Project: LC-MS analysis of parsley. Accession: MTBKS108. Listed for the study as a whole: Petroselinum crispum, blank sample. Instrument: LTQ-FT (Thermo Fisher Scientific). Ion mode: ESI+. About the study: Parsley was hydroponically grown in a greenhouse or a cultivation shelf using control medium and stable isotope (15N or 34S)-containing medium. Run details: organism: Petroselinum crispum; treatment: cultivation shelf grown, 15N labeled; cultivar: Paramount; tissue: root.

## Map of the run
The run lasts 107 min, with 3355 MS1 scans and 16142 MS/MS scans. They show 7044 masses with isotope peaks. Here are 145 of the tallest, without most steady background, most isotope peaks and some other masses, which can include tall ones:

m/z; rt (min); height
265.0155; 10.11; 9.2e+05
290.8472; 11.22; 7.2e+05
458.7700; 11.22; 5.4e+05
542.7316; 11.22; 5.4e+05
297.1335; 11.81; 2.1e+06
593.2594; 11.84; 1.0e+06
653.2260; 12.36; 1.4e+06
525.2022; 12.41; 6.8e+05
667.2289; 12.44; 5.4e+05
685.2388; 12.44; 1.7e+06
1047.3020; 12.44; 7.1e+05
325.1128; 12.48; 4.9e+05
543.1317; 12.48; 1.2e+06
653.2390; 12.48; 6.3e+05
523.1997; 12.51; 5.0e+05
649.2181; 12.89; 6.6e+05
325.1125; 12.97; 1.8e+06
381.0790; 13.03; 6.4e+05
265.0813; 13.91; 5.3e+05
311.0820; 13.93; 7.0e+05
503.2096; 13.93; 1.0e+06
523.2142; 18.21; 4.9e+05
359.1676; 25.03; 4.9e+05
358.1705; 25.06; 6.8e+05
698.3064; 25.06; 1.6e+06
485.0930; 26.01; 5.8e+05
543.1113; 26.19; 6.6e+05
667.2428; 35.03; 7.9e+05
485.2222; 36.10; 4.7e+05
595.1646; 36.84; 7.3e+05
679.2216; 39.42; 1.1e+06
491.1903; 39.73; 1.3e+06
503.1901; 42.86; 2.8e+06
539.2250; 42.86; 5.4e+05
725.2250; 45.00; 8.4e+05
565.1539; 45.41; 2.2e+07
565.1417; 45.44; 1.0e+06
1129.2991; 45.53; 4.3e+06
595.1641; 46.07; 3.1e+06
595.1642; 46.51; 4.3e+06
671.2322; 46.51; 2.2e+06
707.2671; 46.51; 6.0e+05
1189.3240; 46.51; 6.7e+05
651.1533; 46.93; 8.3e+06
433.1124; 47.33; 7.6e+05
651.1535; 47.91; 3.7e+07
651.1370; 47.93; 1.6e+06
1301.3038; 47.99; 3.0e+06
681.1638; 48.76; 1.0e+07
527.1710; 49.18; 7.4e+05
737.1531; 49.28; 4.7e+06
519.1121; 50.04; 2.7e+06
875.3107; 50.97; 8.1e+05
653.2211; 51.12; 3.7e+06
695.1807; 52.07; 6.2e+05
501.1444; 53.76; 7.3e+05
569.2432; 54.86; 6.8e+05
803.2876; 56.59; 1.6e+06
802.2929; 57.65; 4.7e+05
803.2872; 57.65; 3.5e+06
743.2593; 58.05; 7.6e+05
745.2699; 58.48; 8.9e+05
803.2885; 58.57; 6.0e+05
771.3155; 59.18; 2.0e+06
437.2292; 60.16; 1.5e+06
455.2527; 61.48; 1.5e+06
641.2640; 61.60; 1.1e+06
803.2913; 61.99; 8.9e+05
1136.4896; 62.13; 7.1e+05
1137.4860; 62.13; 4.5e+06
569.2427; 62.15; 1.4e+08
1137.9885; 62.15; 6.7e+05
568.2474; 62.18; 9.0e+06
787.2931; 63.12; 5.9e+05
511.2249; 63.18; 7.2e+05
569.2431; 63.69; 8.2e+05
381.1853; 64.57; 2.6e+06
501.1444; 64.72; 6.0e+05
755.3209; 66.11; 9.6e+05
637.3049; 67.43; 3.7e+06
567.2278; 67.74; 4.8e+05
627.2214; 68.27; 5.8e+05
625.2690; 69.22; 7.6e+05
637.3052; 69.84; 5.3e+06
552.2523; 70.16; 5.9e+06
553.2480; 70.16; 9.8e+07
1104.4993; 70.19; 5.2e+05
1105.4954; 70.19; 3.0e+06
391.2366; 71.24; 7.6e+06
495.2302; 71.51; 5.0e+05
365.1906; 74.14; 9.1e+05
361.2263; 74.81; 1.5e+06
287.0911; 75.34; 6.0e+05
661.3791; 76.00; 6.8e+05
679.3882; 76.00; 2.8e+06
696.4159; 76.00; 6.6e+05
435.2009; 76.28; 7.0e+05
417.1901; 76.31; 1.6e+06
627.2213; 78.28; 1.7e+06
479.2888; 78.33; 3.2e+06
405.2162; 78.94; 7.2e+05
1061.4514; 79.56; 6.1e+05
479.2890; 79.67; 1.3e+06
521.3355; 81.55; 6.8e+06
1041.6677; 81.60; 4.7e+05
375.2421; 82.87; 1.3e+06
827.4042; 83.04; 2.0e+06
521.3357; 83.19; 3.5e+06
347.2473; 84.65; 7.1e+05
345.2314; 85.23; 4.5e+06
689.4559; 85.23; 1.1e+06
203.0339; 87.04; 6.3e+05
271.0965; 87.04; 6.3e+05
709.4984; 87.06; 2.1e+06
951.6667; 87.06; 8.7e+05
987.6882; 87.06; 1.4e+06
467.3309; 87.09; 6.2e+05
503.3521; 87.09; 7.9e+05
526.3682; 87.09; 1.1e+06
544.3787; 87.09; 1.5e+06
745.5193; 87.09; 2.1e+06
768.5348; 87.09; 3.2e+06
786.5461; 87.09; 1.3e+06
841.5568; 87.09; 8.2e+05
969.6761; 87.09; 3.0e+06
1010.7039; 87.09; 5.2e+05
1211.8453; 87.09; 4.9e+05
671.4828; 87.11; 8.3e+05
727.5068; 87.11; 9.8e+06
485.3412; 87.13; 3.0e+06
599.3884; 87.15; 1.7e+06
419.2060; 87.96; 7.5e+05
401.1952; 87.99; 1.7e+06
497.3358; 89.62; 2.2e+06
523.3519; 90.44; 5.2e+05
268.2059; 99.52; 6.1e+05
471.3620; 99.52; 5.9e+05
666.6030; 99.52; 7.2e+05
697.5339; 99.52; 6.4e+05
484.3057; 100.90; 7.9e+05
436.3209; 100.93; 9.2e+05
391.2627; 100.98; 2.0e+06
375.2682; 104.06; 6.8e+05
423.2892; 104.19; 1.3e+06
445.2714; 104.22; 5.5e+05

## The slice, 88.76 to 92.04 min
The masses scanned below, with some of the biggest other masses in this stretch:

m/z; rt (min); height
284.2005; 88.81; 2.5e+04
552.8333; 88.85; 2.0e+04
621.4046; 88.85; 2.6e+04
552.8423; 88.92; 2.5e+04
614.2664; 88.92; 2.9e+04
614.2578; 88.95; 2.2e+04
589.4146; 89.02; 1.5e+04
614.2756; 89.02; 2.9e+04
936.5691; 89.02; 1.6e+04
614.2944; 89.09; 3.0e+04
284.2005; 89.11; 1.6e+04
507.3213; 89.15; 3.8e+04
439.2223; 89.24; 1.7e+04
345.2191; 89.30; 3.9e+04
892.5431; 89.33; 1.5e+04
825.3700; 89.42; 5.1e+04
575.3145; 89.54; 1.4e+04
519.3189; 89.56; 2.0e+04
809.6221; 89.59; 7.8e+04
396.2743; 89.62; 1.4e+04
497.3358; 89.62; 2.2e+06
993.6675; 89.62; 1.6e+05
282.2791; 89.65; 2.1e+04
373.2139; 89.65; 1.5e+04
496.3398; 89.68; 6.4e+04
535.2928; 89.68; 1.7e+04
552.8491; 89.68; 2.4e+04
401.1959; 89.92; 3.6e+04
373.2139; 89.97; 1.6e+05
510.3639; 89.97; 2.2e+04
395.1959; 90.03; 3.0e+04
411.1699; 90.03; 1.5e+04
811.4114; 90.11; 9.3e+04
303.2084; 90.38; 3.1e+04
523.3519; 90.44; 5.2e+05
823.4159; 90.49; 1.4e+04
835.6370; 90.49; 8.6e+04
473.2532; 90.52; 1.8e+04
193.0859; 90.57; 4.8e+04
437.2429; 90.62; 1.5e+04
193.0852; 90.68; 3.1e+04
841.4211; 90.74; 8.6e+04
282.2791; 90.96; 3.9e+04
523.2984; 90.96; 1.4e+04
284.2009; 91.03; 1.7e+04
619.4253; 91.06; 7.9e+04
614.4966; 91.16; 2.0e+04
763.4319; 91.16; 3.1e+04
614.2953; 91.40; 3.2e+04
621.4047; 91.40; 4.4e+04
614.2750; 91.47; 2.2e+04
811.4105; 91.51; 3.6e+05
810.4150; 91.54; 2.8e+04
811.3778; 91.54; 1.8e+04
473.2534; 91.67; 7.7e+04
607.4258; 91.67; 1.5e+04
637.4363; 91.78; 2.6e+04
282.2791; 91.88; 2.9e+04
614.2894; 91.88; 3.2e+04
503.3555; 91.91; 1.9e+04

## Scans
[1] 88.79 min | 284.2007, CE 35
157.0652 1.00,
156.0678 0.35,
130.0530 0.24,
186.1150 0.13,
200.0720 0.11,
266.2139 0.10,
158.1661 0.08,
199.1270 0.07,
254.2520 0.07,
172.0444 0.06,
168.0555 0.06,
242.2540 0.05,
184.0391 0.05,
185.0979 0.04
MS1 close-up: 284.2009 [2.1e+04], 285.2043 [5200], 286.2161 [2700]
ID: Ion formula probably C19H26NO+. Likely class: Naphthalenes.
Annotated peaks: 157.0652 C11H9O+

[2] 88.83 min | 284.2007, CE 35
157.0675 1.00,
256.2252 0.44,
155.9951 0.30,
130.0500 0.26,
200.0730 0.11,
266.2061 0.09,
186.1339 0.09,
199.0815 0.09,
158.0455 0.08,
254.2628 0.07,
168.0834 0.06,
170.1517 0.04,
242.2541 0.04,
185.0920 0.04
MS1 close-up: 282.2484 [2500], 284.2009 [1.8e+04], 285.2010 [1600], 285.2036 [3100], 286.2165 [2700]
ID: Ion formula probably C19H26NO+. A better scan would help confirm this. Some main peaks are unassigned, so the spectrum may be mixed.

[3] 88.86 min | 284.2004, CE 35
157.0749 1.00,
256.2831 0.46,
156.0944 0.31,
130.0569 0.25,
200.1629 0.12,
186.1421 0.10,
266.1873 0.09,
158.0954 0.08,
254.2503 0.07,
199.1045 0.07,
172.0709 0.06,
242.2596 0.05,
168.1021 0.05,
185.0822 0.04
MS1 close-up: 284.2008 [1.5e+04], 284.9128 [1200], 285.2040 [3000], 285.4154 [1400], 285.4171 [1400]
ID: Ion formula probably C19H26NO+. A better scan would help confirm this. Some main peaks are unassigned, so the spectrum may be mixed.

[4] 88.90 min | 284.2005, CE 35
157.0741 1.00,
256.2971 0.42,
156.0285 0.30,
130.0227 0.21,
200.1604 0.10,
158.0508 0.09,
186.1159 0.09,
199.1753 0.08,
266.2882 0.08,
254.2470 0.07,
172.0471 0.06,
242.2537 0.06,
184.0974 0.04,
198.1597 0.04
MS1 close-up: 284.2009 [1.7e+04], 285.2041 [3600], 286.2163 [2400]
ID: Ion formula probably C19H26NO+. A better scan would help confirm this. Some main peaks are unassigned, so the spectrum may be mixed.

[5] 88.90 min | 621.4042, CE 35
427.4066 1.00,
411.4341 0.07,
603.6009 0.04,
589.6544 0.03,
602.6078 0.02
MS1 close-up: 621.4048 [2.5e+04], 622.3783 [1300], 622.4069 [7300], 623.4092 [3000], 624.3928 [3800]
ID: Formula candidates: C41H53N2O3+, score 0.31.

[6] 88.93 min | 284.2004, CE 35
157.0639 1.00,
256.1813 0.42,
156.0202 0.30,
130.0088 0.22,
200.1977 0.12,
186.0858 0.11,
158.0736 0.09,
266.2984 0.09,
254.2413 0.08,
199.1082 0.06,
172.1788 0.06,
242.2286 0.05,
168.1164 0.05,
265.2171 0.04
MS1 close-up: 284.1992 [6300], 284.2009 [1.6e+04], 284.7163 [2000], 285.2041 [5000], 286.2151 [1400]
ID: Ion formula probably C19H26NO+. A better scan would help confirm this.
Annotated peaks: 256.1813 C18H24O+• | 157.0639 C11H9O+

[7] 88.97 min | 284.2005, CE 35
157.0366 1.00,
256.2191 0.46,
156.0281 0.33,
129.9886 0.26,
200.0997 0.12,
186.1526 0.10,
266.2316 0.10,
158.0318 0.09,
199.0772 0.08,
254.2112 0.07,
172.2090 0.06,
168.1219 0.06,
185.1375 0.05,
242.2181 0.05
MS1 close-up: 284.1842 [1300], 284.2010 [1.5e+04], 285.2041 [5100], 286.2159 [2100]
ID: Ion formula probably C19H26NO+. A better scan would help confirm this. Some main peaks are unassigned, so the spectrum may be mixed.

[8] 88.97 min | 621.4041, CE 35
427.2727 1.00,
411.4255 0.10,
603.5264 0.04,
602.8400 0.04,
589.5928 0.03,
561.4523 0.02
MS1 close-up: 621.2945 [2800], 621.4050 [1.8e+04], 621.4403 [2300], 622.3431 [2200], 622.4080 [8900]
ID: Formula candidates: C41H53N2O3+, score 0.16.

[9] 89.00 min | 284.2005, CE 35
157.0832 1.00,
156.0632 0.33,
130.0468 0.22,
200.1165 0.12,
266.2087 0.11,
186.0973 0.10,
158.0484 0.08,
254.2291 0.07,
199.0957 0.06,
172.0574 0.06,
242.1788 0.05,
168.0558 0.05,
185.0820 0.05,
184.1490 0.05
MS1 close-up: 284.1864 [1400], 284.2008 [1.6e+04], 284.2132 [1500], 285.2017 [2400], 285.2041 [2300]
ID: Ion formula probably C19H26NO+. A better scan would help confirm this. Some main peaks are unassigned, so the spectrum may be mixed.

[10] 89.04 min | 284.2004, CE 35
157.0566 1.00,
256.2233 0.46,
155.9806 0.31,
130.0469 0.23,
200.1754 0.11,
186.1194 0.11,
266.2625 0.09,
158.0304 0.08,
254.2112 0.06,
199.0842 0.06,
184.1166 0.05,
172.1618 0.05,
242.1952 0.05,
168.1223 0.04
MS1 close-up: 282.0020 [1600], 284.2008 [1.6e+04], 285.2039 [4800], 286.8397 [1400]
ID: Ion formula probably C19H26NO+. A better scan would help confirm this. Some main peaks are unassigned, so the spectrum may be mixed.

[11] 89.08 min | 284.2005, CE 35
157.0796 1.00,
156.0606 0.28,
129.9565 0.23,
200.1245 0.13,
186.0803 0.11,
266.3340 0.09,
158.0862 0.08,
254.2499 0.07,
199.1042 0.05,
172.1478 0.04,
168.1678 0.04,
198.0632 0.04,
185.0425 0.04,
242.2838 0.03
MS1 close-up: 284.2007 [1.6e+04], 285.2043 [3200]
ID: Ion formula probably C19H26NO+. A better scan would help confirm this. Some main peaks are unassigned, so the spectrum may be mixed.

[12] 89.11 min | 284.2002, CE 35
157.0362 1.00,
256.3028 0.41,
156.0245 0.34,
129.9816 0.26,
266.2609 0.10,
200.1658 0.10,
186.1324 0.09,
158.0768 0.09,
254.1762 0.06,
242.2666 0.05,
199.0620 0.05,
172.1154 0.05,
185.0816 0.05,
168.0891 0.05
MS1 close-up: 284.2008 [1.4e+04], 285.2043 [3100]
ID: Ion formula probably C19H26NO+. A better scan would help confirm this. Some main peaks are unassigned, so the spectrum may be mixed.

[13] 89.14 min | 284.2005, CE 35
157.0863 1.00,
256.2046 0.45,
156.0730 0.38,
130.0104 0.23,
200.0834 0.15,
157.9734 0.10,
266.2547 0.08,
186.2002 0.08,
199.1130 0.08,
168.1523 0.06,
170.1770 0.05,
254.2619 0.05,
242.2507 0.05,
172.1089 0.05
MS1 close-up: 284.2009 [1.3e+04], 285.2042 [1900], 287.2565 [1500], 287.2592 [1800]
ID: Ion formula probably C19H26NO+. A better scan would help confirm this. Some main peaks are unassigned, so the spectrum may be mixed.

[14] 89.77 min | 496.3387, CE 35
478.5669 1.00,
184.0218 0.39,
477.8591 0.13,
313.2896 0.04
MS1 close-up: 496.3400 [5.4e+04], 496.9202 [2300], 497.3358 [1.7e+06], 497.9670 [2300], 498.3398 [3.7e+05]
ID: Ion formula probably C24H51NO7P+. A better scan would help confirm this. Some main peaks are unassigned, so the spectrum may be mixed.

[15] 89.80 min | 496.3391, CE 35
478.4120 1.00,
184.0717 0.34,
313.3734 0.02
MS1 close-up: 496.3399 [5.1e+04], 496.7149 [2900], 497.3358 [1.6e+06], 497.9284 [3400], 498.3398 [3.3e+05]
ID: Ion formula probably C24H51NO7P+. Some main peaks are unassigned, so the spectrum may be mixed.

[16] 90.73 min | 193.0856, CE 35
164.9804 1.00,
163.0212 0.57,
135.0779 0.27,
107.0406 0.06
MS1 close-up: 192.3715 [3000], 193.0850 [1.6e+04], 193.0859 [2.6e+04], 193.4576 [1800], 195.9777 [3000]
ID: Ion formula probably C11H13O3+. This spectrum alone may not be enough to confirm it. Some main peaks are unassigned, so the spectrum may be mixed.

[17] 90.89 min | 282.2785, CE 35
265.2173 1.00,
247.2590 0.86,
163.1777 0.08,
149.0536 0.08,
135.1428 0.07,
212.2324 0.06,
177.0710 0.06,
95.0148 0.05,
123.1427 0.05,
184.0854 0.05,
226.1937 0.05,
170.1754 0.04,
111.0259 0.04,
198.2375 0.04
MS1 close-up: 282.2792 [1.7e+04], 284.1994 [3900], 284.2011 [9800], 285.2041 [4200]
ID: Ion formula probably C18H36NO+. A better scan would help confirm this. Some main peaks are unassigned, so the spectrum may be mixed.

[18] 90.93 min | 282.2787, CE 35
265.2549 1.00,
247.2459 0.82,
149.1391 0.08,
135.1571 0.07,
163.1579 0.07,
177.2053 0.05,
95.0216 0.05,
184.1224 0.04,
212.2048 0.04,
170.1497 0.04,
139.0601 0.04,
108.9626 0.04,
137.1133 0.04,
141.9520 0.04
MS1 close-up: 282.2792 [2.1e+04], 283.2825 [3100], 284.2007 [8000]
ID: Ion formula probably C18H36NO+.

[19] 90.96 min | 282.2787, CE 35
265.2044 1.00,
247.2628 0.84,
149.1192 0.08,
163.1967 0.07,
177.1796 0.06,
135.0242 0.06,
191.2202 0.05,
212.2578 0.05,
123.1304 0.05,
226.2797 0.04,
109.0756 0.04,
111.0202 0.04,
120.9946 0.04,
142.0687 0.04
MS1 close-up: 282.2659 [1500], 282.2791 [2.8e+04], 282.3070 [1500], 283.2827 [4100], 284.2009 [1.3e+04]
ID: Ion formula probably C18H36NO+. Some main peaks are unassigned, so the spectrum may be mixed.

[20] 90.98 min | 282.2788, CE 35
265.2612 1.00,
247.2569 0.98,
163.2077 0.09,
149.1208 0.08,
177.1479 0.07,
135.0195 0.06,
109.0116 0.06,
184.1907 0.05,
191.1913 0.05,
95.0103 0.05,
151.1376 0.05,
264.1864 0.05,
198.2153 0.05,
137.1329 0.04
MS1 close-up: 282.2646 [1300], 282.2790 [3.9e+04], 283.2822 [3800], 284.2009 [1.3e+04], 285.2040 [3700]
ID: Ion formula probably C18H36NO+. Some main peaks are unassigned, so the spectrum may be mixed.

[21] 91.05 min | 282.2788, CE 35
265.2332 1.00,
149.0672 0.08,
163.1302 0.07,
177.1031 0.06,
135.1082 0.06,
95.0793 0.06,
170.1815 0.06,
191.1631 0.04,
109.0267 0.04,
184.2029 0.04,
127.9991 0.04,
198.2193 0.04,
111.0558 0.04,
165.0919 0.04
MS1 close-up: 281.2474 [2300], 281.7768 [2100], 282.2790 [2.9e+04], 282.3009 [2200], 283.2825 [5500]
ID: Ion formula probably C18H36NO+. Some main peaks are unassigned, so the spectrum may be mixed.

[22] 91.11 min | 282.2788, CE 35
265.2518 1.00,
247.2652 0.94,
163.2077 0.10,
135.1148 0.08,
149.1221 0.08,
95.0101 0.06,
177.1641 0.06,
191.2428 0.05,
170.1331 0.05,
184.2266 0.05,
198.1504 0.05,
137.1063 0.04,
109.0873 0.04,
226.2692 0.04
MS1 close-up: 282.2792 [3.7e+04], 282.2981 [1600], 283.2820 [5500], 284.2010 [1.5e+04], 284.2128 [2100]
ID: Ion formula probably C18H36NO+.
Annotated peaks: 265.2518 C18H33O+

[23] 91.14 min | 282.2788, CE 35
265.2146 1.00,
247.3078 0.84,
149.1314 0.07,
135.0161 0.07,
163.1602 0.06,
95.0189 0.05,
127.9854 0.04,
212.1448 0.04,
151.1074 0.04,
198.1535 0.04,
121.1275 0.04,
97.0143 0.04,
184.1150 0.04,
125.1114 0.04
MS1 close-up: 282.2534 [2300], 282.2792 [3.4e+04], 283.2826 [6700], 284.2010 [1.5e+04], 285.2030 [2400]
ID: Ion formula probably C18H36NO+. A better scan would help confirm this. Some main peaks are unassigned, so the spectrum may be mixed.

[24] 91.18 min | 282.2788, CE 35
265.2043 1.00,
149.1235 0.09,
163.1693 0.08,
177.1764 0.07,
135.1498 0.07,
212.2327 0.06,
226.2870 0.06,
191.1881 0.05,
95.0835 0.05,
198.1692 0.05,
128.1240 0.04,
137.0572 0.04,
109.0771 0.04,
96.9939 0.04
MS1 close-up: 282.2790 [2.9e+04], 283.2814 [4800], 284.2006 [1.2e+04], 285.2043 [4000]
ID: Ion formula probably C18H36NO+. Some main peaks are unassigned, so the spectrum may be mixed.

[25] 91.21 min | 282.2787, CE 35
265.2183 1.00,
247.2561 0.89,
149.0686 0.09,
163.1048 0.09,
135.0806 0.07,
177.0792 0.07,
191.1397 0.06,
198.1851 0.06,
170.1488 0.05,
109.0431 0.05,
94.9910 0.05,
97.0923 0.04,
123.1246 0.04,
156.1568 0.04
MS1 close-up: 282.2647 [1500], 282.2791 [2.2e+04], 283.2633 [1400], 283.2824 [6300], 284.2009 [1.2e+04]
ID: Ion formula probably C18H36NO+. A better scan would help confirm this. Some main peaks are unassigned, so the spectrum may be mixed.

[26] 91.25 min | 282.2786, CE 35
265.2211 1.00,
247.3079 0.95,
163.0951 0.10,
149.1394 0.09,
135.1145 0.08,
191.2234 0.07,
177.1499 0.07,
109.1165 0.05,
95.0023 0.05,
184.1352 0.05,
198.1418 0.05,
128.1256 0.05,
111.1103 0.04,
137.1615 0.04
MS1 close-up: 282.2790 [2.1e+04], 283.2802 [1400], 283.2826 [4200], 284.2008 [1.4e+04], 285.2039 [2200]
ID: Ion formula probably C18H36NO+. A better scan would help confirm this. Some main peaks are unassigned, so the spectrum may be mixed.

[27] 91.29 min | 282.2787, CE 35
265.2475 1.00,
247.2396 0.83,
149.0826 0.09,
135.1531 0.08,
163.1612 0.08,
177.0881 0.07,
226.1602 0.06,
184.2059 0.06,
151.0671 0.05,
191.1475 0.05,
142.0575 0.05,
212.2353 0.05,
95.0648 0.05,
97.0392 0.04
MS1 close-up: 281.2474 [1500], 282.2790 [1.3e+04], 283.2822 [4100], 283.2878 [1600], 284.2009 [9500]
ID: Ion formula probably C18H36NO+. Some main peaks are unassigned, so the spectrum may be mixed.

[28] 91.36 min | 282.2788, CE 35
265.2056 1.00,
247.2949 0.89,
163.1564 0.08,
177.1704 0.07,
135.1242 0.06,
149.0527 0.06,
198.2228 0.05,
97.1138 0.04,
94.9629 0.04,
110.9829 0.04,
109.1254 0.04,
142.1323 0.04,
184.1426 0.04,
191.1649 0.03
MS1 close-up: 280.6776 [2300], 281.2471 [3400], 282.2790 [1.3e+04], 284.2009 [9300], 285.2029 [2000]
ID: Ion formula probably C18H36NO+. Some main peaks are unassigned, so the spectrum may be mixed.

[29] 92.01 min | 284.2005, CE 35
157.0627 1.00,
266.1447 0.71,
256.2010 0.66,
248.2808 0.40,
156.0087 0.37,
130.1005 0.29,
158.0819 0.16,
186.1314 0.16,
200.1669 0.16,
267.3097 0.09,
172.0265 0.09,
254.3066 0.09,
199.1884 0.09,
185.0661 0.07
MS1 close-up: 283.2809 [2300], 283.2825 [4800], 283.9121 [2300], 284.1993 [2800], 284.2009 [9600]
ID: Ion formula probably C19H26NO+. This spectrum alone may not be enough to confirm it. Some main peaks are unassigned, so the spectrum may be mixed.

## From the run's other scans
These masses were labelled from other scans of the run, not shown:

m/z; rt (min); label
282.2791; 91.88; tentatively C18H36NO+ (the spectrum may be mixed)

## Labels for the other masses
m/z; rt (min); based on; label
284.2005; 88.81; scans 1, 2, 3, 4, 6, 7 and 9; tentatively C19H26NO+
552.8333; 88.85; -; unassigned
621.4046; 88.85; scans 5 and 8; unassigned
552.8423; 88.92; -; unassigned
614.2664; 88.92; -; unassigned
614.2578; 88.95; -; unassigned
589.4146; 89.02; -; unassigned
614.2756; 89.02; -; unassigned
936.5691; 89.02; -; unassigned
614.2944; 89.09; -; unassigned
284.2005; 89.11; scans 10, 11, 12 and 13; tentatively C19H26NO+ (the spectrum may be mixed)
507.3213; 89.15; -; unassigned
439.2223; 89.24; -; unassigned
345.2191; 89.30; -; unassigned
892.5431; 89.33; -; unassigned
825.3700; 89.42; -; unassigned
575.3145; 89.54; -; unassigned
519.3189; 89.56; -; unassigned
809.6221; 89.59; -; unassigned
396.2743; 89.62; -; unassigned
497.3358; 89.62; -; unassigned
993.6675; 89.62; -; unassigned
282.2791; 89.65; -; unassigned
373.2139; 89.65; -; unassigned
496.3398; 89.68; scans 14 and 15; tentatively C24H51NO7P+ (the spectrum may be mixed)
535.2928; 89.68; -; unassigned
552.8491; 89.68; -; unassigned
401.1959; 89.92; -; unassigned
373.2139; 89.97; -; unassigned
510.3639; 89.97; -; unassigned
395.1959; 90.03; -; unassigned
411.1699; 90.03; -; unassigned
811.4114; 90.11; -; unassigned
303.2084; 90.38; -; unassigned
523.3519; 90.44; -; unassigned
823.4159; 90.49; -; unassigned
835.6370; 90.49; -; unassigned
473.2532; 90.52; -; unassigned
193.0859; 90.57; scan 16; tentatively C11H13O3+ (the spectrum may be mixed)
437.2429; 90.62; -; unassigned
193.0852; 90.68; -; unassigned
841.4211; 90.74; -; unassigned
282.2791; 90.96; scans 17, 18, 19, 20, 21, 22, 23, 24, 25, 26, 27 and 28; tentatively C18H36NO+ (the spectrum may be mixed)
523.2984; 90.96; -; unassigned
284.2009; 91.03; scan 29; tentatively C19H26NO+ (the spectrum may be mixed)
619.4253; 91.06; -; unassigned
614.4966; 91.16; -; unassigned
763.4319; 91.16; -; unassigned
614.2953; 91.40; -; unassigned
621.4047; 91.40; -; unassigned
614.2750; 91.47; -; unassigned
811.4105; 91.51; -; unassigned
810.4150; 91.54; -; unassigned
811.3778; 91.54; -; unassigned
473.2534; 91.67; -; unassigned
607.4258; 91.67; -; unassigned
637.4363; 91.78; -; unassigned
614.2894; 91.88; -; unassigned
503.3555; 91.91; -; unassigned